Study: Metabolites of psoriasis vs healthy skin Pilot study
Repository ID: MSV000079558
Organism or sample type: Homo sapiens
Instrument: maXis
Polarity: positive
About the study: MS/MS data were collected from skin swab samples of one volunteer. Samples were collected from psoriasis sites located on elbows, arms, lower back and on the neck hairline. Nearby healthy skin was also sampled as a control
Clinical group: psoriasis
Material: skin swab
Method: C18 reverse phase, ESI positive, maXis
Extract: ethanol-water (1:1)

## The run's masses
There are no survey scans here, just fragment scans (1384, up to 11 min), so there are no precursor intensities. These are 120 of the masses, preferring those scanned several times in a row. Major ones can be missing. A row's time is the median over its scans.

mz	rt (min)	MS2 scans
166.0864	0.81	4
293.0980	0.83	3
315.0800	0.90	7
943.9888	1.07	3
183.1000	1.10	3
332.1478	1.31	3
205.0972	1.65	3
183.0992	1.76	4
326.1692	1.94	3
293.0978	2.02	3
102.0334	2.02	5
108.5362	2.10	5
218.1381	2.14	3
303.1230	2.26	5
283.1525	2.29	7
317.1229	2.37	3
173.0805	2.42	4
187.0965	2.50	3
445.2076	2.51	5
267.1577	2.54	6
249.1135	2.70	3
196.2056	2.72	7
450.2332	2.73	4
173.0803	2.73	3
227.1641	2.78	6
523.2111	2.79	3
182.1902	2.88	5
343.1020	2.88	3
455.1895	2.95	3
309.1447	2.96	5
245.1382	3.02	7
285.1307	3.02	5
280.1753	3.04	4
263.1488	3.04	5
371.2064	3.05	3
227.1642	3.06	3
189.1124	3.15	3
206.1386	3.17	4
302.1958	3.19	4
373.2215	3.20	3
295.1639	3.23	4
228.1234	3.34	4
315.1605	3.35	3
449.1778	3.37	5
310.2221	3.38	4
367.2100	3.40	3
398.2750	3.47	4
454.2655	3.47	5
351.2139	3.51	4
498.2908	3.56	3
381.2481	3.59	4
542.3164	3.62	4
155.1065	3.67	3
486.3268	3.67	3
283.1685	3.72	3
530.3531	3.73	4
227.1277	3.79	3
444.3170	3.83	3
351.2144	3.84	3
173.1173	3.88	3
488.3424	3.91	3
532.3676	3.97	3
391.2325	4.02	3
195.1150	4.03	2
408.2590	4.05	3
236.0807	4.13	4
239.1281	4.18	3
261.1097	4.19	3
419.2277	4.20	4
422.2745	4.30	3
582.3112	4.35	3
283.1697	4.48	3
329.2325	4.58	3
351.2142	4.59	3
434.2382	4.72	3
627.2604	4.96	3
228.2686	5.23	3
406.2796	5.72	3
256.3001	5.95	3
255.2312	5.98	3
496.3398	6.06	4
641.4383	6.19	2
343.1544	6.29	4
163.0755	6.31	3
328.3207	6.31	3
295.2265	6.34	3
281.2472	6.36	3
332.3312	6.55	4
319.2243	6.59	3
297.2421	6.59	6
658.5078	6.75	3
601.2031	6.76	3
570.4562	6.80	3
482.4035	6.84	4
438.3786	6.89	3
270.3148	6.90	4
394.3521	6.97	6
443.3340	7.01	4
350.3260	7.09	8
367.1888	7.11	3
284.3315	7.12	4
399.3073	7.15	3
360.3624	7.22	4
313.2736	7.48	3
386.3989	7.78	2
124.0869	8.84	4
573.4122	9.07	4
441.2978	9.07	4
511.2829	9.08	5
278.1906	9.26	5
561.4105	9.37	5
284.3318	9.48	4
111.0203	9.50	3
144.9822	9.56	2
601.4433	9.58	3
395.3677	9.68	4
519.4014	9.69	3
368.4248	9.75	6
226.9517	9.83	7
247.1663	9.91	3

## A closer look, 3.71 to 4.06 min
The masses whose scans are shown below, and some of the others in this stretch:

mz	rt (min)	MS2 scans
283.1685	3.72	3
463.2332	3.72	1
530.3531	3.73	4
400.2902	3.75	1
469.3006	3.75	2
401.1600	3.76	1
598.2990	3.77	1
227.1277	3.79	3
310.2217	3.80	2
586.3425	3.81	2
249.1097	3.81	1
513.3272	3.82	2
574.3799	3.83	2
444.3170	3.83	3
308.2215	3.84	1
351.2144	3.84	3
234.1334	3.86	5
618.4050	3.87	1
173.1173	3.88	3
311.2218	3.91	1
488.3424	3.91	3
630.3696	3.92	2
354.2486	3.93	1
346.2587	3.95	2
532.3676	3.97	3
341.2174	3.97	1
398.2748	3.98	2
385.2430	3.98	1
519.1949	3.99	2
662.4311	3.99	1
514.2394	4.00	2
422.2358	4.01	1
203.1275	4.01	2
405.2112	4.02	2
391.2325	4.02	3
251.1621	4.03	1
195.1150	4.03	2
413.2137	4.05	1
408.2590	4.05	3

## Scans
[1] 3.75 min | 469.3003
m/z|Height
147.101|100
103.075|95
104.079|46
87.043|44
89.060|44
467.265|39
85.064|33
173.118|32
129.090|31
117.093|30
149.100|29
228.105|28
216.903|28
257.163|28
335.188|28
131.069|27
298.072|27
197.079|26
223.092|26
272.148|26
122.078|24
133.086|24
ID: Ion formula probably C22H45O10+. A better scan would help confirm this.

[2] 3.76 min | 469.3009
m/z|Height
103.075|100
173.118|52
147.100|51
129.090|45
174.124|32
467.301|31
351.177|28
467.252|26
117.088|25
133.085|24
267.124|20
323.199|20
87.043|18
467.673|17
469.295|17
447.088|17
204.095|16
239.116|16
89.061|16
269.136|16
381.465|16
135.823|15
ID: Ion formula probably C22H45O10+. Some main peaks are unassigned, so the spectrum may be mixed.

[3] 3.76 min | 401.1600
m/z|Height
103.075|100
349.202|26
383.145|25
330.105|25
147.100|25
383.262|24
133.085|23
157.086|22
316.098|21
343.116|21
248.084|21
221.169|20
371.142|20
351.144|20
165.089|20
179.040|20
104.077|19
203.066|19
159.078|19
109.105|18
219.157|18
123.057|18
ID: Ion formula probably C22H25O7+.

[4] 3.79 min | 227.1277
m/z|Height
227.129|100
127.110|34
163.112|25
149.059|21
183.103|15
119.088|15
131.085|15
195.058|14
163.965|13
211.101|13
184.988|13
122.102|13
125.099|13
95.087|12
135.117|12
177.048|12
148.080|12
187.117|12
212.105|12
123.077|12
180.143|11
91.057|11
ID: Ion formula probably C12H19O4+.

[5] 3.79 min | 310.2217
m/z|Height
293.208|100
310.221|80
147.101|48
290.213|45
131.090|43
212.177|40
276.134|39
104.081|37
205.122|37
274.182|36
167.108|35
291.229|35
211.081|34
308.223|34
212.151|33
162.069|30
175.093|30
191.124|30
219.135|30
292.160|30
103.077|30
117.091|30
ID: Fragments with one fitting formula: 117.091 C6H13O2+, 104.081 C3H10N3O+. No formula scored well. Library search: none.

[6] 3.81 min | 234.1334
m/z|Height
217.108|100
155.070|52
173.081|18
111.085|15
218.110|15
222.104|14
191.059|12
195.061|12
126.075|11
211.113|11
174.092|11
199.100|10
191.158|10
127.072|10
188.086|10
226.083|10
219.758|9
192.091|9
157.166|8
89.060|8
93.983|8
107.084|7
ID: Composition C10H20NO5+; not identified further. Estimated probability 0.98.
Peak formulas, by exact mass:
- 217.108 C10H17O5+ loss of NH3
- 173.081 C8H13O4+ loss of C2H7NO
- 155.070 C8H11O3+
- 89.060 C4H9O2+ loss of C6H11NO3

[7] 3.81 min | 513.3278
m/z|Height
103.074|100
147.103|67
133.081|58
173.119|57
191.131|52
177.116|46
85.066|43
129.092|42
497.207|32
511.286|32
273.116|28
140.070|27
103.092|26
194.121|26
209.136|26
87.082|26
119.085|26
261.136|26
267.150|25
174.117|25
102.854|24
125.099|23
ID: Fragments with one fitting formula: 140.070 C7H10NO2+, 119.085 C9H11+. No formula scored well. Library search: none.

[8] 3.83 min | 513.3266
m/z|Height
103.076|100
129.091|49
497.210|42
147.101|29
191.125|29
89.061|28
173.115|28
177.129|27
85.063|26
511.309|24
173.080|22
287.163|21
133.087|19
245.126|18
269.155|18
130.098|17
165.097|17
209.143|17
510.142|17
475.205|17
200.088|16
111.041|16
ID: Fragments with one fitting formula: 147.101 C7H15O3+, 130.098 C5H12N3O+, 129.091 C7H13O2+. No formula scored well. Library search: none.

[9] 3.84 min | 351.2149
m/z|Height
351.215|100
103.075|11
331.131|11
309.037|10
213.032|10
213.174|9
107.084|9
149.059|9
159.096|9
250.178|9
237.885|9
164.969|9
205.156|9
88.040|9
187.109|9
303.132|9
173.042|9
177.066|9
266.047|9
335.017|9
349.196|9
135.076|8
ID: Ion formula probably C18H32NaO5+. This ion alone may not settle the call.

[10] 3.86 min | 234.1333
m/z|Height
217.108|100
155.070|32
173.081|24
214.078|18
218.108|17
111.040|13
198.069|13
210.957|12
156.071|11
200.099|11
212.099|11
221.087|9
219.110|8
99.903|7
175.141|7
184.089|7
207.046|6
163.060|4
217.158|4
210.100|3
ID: Ion formula probably C10H20NO5+.

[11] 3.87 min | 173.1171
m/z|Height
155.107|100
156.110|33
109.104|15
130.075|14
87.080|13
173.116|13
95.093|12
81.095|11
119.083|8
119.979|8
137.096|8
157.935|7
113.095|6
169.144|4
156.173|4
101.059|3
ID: Likely formula C9H16O3 ([M+H]+, ion C9H17O3+). A better scan would help confirm this. Estimated probability 0.89.
Peak formulas, by exact mass:
- 173.116 C9H17O3+ precursor
- 155.107 C9H15O2+ loss of H2O
- 137.096 C9H13O+ loss of 2 H2O
- 87.080 C5H11O+ loss of C4H6O2
Structure candidates for C9H16O3 [M+H]+, most likely first:
- 4-oxononanoic acid, CCCCCC(=O)CCC(=O)O, p=0.18
- 6-(2-hydroxybutyl)oxan-2-one, CCC(O)CC1CCCC(=O)O1, p=0.05
- something else, p=0.77

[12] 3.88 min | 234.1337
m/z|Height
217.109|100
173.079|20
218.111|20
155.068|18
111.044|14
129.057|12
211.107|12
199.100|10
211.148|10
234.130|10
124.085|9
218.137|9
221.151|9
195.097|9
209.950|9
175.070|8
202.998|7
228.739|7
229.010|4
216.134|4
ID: Composition C10H20NO5+; not identified further.

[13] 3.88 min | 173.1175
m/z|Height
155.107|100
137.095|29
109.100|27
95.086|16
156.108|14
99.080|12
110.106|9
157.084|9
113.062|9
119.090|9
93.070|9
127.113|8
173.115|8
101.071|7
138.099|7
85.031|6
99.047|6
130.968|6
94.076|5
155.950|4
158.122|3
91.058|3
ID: Likely formula C9H16O3 ([M+H]+, ion C9H17O3+). A better scan would help confirm this. Estimated probability 0.93.
Peak formulas, by exact mass:
- 173.115 C9H17O3+ precursor
- 155.107 C9H15O2+ loss of H2O
- 109.100 C8H13+ loss of CH2O2 + H2O
- 99.080 C6H11O+ loss of C3H6O2
- 95.086 C7H11+ loss of C2H6O3
- 93.070 C7H9+
Structure candidates for C9H16O3 [M+H]+, most likely first:
- Hexacyclonate, O=C(O)CC1(CO)CCCCC1, p=0.22
- 6-(2-hydroxybutyl)oxan-2-one, CCC(O)CC1CCCC(=O)O1, p=0.08
- FA 9:1+1O, O=CCCCCCCCC(=O)O, p=0.07
- 8-oxo-nonanoic acid, CC(=O)CCCCCCC(=O)O, p=0.06
- something else, p=0.57

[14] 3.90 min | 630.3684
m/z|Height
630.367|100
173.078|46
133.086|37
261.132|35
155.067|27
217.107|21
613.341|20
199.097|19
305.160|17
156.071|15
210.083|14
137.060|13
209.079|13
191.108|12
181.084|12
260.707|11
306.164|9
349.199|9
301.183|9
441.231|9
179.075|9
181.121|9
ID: Mass differences fit NH3 to 613.341. Fragments with one fitting formula: 137.060 C8H9O2+. No formula scored well. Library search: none.

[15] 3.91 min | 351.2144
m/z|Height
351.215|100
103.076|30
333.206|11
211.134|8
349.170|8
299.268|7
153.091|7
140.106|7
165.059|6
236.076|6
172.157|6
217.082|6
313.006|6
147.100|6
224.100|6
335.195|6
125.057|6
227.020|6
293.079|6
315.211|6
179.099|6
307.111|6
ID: Ion formula probably C18H32NaO5+. This ion alone may not settle the call.

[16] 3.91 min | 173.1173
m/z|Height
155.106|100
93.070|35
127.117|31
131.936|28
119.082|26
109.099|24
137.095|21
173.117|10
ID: Likely formula C9H16O3 ([M+H]+, ion C9H17O3+). A better scan would help confirm this. Estimated probability 0.90.
Peak formulas, by exact mass:
- 173.117 C9H17O3+ precursor
- 155.106 C9H15O2+ loss of H2O
- 137.095 C9H13O+ loss of 2 H2O
- 93.070 C7H9+
Structure candidates for C9H16O3 [M+H]+, most likely first:
- 4-oxononanoic acid, CCCCCC(=O)CCC(=O)O, p=0.18
- 6-(2-hydroxybutyl)oxan-2-one, CCC(O)CC1CCCC(=O)O1, p=0.05
- something else, p=0.77

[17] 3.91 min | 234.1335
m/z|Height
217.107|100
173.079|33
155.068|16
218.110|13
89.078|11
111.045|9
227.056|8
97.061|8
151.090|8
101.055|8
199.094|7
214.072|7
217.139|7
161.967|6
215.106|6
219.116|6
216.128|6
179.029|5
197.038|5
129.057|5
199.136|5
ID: Composition C10H20NO5+; not identified further. A better scan would help confirm this. Estimated probability 0.96.
Peak formulas, by exact mass:
- 217.107 C10H17O5+ loss of NH3

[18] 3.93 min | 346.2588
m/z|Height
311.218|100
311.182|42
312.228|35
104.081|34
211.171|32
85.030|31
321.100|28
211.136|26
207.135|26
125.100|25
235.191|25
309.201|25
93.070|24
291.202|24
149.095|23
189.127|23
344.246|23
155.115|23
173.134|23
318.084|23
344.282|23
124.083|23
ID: Ion formula probably C18H36NO5+. A better scan would help confirm this.

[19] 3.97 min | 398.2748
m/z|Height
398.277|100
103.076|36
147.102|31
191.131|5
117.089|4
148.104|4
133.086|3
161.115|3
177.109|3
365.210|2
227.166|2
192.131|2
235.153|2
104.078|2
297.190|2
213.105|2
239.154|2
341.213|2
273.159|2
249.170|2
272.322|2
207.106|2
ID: Ion formula probably C18H40NO8+. Estimated probability 0.57.
Peak formulas, by exact mass:
- 398.277 C18H40NO8+ precursor
- 297.190 C13H29O7+ loss of C5H11NO
- 249.170 C12H25O5+ loss of C6H15NO3
- 235.153 C11H23O5+ loss of C7H17NO3
- 191.131 C12H17NO+•
- 147.102 C7H15O3+
- 133.086 C6H13O3+
- 103.076 C5H11O2+
Structure candidates for C18H39NO8 [M+H]+, most likely first:
- COCCOCCOCCOCCNCCOCCOCCOCCOC, p=0.19
- something else, p=0.81

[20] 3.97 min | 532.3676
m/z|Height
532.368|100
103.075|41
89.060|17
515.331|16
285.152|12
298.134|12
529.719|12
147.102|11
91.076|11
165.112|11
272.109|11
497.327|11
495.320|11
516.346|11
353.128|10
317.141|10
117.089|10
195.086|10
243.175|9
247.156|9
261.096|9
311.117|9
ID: Fragments with one fitting formula: 147.102 C7H15O3+, 103.075 C5H11O2+, 89.060 C4H9O2+. Often a marker: 89.060 (polyethylene glycol unit); isomers are possible. No formula scored well. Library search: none.

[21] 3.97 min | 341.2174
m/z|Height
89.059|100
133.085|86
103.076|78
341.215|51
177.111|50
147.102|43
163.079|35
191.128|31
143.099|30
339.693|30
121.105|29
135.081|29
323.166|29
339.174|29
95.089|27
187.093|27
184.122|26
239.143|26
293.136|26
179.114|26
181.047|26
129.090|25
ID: Fragments with one fitting formula: 147.102 C7H15O3+, 135.081 C9H11O+, 103.076 C5H11O2+. No formula scored well. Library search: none.

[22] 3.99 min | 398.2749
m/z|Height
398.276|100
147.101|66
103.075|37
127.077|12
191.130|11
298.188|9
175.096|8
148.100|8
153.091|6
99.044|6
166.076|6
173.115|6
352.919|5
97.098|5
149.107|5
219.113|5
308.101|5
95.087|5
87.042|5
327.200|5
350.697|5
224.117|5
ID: Fragments with one fitting formula: 149.107 C9H13N2+, 147.101 C7H15O3+, 103.075 C5H11O2+. Candidate ion formulas, none certain: C18H40NO8+, score 0.32. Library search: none.

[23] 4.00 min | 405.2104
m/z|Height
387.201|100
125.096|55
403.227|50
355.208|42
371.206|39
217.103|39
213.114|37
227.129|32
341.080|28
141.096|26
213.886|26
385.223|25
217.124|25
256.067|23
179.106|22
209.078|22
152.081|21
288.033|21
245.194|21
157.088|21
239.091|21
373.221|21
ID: Fragments with one fitting formula: 152.081 C7H10N3O+, 125.096 C8H13O+. No formula scored well. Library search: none.

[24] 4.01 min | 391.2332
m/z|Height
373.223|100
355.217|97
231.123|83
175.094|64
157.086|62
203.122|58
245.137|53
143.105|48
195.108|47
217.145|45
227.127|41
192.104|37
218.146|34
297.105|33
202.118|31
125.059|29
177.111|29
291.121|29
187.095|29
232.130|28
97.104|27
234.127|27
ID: Composition C19H35O8+; not identified further. A better scan would help confirm this. Some main peaks are unassigned, so the spectrum may be mixed.

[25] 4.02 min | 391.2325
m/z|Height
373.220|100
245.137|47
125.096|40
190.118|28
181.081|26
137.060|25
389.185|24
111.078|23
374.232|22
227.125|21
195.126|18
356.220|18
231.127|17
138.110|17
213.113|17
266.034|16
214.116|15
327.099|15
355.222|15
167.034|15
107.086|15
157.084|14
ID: Composition C19H35O8+; not identified further. A better scan would help confirm this.

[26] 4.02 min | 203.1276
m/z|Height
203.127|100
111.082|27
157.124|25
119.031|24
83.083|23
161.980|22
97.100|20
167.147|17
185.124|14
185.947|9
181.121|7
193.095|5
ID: Composition C10H19O4+; not identified further. A better scan would help confirm this.

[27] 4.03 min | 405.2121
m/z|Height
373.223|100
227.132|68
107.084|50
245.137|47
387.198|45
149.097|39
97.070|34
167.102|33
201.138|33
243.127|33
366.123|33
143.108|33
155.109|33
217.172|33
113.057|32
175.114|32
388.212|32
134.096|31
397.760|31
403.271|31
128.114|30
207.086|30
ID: Fragments with one fitting formula: 134.096 C9H12N+. No formula scored well. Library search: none.

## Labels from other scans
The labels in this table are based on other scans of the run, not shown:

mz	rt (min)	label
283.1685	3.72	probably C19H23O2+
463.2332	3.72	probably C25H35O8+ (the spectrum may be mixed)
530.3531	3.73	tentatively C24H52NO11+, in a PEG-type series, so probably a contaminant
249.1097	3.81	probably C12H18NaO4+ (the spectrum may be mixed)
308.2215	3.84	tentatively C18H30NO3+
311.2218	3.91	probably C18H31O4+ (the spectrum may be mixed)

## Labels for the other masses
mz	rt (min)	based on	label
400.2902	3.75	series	likely an ethoxylated polymer, one of a series with steps of C2H4O
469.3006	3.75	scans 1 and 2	tentatively C22H45O10+
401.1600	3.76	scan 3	tentatively C22H25O7+
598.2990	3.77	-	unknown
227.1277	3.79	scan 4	tentatively C12H19O4+
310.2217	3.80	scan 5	unknown
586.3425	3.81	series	likely an ethoxylated polymer, one of a series with steps of C2H4O
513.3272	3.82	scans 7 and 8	unknown
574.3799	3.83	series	likely an ethoxylated polymer, one of a series with steps of C2H4O
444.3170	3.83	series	likely an ethoxylated polymer, one of a series with steps of C2H4O
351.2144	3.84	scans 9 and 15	tentatively C18H32NaO5+
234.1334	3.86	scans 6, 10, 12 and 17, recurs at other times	C10H20NO5+ (perhaps background, or a peak's tail)
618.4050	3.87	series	likely an ethoxylated polymer, one of a series with steps of C2H4O
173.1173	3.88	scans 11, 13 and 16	probably C9H16O3 [M+H]+
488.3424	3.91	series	likely an ethoxylated polymer, one of a series with steps of C2H4O
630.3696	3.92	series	likely an ethoxylated polymer, one of a series with steps of C2H4O
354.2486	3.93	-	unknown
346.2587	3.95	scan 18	tentatively C18H36NO5+
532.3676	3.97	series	likely an ethoxylated polymer, one of a series with steps of C2H4O
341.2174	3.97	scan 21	unknown
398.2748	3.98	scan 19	tentatively C18H40NO8+
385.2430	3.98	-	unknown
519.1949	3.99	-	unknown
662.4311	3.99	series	likely an ethoxylated polymer, one of a series with steps of C2H4O
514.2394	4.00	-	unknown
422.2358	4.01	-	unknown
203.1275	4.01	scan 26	probably C10H19O4+
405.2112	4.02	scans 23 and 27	unknown
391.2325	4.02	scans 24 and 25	probably C19H35O8+ (the spectrum may be mixed)
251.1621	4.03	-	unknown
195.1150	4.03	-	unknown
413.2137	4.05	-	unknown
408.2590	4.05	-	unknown